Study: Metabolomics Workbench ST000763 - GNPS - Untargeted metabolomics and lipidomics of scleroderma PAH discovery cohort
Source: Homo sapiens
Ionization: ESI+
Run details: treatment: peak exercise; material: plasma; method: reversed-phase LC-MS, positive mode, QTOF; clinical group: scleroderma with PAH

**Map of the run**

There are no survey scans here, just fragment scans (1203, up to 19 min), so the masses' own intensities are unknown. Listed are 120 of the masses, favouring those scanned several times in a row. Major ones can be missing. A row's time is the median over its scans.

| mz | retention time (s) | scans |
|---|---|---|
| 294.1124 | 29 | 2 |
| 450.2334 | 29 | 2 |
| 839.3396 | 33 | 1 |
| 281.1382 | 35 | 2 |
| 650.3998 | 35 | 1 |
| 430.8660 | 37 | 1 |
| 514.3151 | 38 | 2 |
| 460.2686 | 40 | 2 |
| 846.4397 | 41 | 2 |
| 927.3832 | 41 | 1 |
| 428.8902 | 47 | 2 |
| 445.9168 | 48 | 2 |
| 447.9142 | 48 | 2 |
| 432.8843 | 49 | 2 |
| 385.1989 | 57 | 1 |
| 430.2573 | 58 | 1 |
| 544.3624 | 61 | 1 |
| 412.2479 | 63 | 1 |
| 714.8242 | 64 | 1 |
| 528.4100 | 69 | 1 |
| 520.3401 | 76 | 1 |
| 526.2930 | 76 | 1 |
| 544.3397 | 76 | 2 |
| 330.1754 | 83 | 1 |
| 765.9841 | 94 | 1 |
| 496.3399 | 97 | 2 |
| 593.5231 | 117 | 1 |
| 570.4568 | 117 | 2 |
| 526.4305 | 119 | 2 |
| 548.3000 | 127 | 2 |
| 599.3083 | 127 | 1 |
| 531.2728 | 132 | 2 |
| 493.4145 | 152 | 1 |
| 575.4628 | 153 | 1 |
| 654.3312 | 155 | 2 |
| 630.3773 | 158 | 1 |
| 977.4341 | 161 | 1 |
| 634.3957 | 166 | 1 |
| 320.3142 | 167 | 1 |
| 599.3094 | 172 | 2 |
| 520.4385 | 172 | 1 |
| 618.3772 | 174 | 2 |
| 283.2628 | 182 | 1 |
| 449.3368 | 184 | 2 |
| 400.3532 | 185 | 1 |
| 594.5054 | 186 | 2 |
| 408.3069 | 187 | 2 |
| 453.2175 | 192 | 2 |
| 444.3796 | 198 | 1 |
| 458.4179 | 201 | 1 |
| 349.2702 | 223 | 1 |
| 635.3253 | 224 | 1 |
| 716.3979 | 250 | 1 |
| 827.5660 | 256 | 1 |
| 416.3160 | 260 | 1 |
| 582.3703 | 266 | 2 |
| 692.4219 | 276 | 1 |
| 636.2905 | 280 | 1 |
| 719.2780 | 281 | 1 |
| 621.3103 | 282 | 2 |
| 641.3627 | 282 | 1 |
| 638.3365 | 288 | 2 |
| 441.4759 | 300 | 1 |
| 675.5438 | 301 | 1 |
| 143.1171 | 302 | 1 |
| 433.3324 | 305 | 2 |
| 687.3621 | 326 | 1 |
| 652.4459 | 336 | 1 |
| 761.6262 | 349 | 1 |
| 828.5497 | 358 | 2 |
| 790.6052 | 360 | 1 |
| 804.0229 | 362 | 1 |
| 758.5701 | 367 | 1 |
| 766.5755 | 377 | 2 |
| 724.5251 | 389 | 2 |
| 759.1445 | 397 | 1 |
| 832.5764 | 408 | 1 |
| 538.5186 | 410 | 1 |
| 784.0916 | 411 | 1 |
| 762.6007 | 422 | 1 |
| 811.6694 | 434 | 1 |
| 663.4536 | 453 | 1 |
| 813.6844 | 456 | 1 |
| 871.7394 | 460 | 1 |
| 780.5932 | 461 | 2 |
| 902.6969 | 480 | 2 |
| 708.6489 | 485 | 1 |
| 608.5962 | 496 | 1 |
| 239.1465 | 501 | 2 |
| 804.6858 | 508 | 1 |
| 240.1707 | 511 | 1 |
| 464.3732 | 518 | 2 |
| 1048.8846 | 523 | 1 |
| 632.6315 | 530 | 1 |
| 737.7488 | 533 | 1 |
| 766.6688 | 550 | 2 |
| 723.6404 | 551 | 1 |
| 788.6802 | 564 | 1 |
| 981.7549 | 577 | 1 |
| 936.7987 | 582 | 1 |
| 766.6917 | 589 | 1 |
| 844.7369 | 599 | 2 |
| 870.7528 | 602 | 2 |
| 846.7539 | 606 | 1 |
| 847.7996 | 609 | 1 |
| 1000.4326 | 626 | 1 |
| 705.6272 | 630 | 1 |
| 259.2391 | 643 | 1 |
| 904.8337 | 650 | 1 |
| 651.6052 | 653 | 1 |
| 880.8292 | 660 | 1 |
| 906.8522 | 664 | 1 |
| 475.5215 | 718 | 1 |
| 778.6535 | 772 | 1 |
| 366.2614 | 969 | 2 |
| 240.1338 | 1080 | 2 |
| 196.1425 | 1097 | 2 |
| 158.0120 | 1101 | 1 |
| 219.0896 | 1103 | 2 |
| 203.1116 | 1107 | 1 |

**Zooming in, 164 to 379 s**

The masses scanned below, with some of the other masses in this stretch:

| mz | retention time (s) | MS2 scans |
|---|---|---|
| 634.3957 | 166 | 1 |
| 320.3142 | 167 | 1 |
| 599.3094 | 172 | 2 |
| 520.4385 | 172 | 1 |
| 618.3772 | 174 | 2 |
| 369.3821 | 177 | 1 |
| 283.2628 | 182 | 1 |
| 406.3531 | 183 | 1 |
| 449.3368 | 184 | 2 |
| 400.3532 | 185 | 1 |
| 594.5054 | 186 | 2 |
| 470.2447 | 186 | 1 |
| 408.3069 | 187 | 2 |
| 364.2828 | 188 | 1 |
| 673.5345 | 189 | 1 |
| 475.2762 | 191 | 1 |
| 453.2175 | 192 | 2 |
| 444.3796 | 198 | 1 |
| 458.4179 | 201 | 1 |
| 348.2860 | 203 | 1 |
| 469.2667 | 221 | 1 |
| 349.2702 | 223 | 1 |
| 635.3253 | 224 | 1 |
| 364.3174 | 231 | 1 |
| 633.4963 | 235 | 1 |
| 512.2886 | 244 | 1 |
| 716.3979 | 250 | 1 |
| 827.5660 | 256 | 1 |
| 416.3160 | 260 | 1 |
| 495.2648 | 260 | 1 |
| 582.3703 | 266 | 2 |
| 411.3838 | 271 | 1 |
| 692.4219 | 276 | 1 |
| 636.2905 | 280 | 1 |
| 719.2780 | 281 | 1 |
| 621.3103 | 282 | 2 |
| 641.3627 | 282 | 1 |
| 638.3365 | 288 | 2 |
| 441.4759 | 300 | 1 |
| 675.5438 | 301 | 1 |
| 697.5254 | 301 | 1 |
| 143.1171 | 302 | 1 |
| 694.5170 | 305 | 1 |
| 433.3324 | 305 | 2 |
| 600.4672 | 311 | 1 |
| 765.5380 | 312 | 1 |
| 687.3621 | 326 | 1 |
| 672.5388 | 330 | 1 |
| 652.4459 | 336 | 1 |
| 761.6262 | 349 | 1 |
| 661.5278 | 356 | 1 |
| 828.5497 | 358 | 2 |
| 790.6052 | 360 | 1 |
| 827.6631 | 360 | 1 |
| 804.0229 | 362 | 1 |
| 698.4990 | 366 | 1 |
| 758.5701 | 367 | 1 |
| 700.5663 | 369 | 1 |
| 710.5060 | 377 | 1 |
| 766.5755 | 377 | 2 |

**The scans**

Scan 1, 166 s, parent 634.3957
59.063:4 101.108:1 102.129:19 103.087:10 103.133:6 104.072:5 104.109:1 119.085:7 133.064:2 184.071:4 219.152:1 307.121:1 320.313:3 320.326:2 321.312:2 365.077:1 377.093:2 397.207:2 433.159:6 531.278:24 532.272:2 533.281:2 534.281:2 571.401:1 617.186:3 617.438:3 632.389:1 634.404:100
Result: Small ions: 104.072 C4H10NO2+, 103.087 C4H11N2O+, 101.108 C5H13N2+.

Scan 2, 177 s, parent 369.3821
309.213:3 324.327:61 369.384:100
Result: Formula candidates: C23H49N2O+, score 0.14. Losses from the precursor: C2H7N to 324.327.

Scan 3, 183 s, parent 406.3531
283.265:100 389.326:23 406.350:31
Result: Best ion formula, uncertain: C22H48NO5+.

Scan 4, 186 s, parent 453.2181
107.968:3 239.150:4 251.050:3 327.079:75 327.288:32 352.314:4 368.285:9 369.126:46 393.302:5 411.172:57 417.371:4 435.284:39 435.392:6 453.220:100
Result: Ion C27H34O4P+, likely [M+H]+ of C27H33O4P; structure open.
Peak assignments: 453.220 = C27H34O4P+ precursor | 411.172 = C24H28O4P+ | 369.126 = C21H22O4P+ | 327.079 = C18H16O4P+

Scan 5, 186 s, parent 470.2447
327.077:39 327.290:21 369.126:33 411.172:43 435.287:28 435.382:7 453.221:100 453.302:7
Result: Ion C27H37NO4P+, likely [M+NH4]+ of C27H33O4P; structure open.
Peak assignments: 453.221 = C27H34O4P+ | 411.172 = C24H28O4P+ | 369.126 = C21H22O4P+ | 327.077 = C18H16O4P+

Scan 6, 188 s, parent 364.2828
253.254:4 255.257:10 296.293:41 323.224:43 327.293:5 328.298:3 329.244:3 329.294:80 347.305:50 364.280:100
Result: Best ion formula, uncertain: C20H39NNaO3+. This ion alone may not settle the call.
Peak assignments: 364.280 = C20H39NNaO3+ precursor | 296.293 = C19H38NO+ | 253.254 = C17H33O+

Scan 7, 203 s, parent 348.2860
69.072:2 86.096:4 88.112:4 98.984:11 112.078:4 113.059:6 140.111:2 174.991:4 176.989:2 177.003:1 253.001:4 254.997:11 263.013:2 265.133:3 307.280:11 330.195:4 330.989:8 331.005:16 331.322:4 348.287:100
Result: Small ions: 88.112 C5H14N+, 86.096 C5H12N+.

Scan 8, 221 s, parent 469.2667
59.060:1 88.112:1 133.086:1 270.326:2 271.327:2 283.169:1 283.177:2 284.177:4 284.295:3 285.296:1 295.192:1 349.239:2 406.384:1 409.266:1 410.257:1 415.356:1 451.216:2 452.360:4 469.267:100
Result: Small ions: 88.112 C5H14N+, 59.060 C2H7N2+.

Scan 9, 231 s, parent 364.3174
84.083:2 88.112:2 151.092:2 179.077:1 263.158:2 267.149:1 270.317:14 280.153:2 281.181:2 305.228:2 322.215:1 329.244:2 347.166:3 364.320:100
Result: Composition C21H43NNaO2+; not identified further. This ion alone may not settle the call.

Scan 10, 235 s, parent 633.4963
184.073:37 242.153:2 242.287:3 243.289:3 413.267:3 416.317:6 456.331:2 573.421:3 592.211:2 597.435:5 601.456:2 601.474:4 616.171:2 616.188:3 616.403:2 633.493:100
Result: sphingomyelin; SM 29:1;O2; C34H69N2O6P; [M+H]+. Only the total of carbons and double bonds is known.
Peak assignments: 633.493 = C34H70N2O6P+ precursor | 601.474 = C33H66N2O5P+ | 184.073 = C5H15NO4P+

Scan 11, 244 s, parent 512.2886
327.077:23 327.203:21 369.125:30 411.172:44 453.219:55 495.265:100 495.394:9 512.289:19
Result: Ion C30H43NO4P+, likely [M+NH4]+ of C30H39O4P; structure open.
Peak assignments: 512.289 = C30H43NO4P+ precursor | 495.265 = C30H40O4P+ | 453.219 = C27H34O4P+ | 411.172 = C24H28O4P+ | 369.125 = C21H22O4P+ | 327.077 = C18H16O4P+
Possible structures for C30H39O4P [M+NH4]+ (probability): bis[2,4-di(propan-2-yl)phenyl] phenyl phosphate, CC(C)c1ccc(OP(=O)(Oc2ccccc2)Oc2ccc(C(C)C)cc2C(C)C)c(C(C)C)c1: 0.21 | bis[2,6-di(propan-2-yl)phenyl] phenyl phosphate, CC(C)c1cccc(C(C)C)c1OP(=O)(Oc1ccccc1)Oc1c(C(C)C)cccc1C(C)C: 0.12 | none of these: 0.67

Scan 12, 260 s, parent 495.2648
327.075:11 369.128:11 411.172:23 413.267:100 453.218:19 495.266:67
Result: Best ion formula, uncertain: C30H40O4P+.

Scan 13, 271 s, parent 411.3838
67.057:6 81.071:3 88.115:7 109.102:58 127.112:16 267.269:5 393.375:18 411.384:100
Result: Composition C26H51O3+; not identified further. Likely class: Fatty Acyls.
Peak assignments: 411.384 = C26H51O3+ precursor | 393.375 = C26H49O2+ | 267.269 = C18H35O+ | 127.112 = C8H15O+ | 109.102 = C8H13+ | 81.071 = C6H9+

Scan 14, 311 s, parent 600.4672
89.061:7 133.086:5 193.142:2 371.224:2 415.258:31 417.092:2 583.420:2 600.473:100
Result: Composition C30H66NO10+; not identified further. This scan alone may not settle the call.

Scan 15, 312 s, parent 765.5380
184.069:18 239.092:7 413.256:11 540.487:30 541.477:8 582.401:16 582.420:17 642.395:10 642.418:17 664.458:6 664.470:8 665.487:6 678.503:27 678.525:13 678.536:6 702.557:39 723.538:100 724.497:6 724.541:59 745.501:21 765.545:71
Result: A weak lead: PS 33:1, C39H74NO10P, [M+NH4]+.
Peak assignments: 765.545 = C39H78N2O10P+ precursor | 665.487 = C34H70N2O8P+ | 664.470 = C38H67NO6P+ | 664.458 = C34H67NO9P+ | 541.477 = C33H66O3P+ | 239.092 = C12H15O5+

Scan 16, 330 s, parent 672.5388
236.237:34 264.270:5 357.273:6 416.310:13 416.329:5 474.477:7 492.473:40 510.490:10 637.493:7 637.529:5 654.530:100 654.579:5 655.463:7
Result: A weak lead: HexCer 32:1;O2, C38H73NO8, [M+H]+. This scan alone may not settle the call.
Peak assignments: 654.530 = C38H72NO7+ | 510.490 = C32H64NO3+ | 492.473 = C36H60+• | 264.270 = C18H34N+ | 236.237 = C16H30N+

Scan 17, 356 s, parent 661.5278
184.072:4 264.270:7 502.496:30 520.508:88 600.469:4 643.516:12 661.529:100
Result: Likely the lipid PE-Cer 34:1;O2 (C36H73N2O6P, [M+H]+).
Peak assignments: 661.529 = C36H74N2O6P+ precursor | 643.516 = C36H72N2O5P+ | 520.508 = C34H66NO2+ | 502.496 = C34H64NO+ | 264.270 = C18H34N+

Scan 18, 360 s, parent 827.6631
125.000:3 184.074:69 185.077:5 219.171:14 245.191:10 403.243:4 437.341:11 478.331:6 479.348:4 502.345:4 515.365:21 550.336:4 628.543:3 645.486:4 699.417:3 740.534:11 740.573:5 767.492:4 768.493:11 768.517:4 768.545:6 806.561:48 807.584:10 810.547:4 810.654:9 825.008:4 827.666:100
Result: Best ion formula, uncertain: C47H92N2O7P+.
Peak assignments: 827.666 = C47H92N2O7P+ precursor | 645.486 = C36H70O7P+ | 628.543 = C37H75NO4P+ | 515.365 = C27H52N2O5P+ | 478.331 = C24H49NO6P+ | 245.191 = C17H25O+ | 219.171 = C10H23N2O3+ | 184.074 = C5H15NO4P+ | 125.000 = C2H6O4P+

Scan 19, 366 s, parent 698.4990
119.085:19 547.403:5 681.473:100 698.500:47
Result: Best ion formula, uncertain: C42H68NO7+.
Peak assignments: 698.500 = C42H68NO7+ precursor | 681.473 = C42H65O7+ | 119.085 = C9H11+
Possible structures for C42H64O7 [M+NH4]+ (probability): CCCCCCCCCCCCCCCCCC(=O)OCC(O)C1OC(c2ccc(C)c(C)c2)OC2COC(c3ccc(C)c(C)c3)OC21: 0.14 | none of these: 0.86

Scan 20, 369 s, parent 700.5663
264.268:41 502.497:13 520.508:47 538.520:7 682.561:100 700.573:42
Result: Ion C40H78NO8+, likely [M+H]+ of C40H77NO8; structure open. This scan alone may not settle the call.
Peak assignments: 700.573 = C40H78NO8+ precursor | 682.561 = C40H76NO7+ | 538.520 = C34H68NO3+ | 520.508 = C34H66NO2+ | 502.497 = C34H64NO+ | 264.268 = C18H34N+

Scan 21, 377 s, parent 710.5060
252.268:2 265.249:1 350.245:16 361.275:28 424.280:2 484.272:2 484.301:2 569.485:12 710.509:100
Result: Best ion formula, uncertain: C40H73NO7P+.
Peak assignments: 710.509 = C40H73NO7P+ precursor | 424.280 = C20H43NO6P+ | 361.275 = C23H37O3+ | 350.245 = C17H37NO4P+ | 252.268 = C17H34N+

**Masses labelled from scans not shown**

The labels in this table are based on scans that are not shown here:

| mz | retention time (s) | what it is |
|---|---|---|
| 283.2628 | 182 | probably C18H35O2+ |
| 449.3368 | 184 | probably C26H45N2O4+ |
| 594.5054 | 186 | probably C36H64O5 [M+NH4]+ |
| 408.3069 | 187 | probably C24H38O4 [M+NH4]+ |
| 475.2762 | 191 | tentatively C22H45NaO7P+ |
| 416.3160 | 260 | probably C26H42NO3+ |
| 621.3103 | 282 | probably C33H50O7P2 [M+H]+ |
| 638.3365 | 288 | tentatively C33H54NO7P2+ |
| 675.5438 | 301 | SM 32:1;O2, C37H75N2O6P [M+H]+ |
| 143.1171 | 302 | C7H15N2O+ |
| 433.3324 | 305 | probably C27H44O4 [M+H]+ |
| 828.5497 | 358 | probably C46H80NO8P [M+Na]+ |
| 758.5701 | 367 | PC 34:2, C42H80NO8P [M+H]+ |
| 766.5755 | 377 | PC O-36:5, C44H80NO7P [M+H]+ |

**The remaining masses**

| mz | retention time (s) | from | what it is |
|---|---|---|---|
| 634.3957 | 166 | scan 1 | unknown |
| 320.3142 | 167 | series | probably a PEG-type polymer or detergent, one of a series 44.026 Da apart in neutral mass |
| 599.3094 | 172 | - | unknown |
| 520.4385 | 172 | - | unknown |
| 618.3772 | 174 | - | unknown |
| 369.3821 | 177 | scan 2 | unknown |
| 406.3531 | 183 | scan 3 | tentatively C22H48NO5+ |
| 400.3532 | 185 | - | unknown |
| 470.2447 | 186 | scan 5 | probably C27H33O4P [M+NH4]+ |
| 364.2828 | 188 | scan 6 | tentatively C20H39NNaO3+ |
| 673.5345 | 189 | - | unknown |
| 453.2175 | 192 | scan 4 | probably C27H33O4P [M+H]+ |
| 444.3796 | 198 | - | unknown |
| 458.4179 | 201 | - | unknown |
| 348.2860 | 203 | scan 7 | unknown |
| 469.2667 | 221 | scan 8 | unknown |
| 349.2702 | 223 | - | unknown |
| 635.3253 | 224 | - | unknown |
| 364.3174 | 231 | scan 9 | probably C21H43NNaO2+ |
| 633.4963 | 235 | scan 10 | SM 29:1;O2, C34H69N2O6P [M+H]+ |
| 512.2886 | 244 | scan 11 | probably C30H39O4P [M+NH4]+ |
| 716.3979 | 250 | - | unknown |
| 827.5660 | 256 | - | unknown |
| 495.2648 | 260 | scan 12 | tentatively C30H40O4P+ |
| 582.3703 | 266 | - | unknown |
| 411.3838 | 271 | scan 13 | C26H51O3+ |
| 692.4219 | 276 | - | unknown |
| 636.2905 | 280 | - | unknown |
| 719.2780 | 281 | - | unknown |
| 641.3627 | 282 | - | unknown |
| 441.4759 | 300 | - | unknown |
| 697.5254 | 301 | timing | probably [M+Na]+ of the molecule that gives 675.5438 (SM 32:1;O2) |
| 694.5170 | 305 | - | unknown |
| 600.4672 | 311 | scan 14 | probably C30H66NO10+ |
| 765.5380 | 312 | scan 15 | tentatively PS 33:1, C39H74NO10P [M+NH4]+ |
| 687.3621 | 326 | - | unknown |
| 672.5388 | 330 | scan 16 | tentatively HexCer 32:1;O2, C38H73NO8 [M+H]+ |
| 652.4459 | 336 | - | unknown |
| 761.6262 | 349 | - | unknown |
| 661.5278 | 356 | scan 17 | likely PE-Cer 34:1;O2, C36H73N2O6P [M+H]+ |
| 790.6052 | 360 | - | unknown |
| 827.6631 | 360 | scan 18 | tentatively C47H92N2O7P+ |
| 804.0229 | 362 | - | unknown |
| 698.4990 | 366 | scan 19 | tentatively C42H68NO7+ |
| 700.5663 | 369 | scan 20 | probably C40H77NO8 [M+H]+ |
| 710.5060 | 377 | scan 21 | tentatively C40H73NO7P+ |

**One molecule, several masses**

- At 301 s, 2 masses probably come from one molecule, SM 32:1;O2 (C37H75N2O6P): 675.5438 [M+H]+ and 697.5254 [M+Na]+.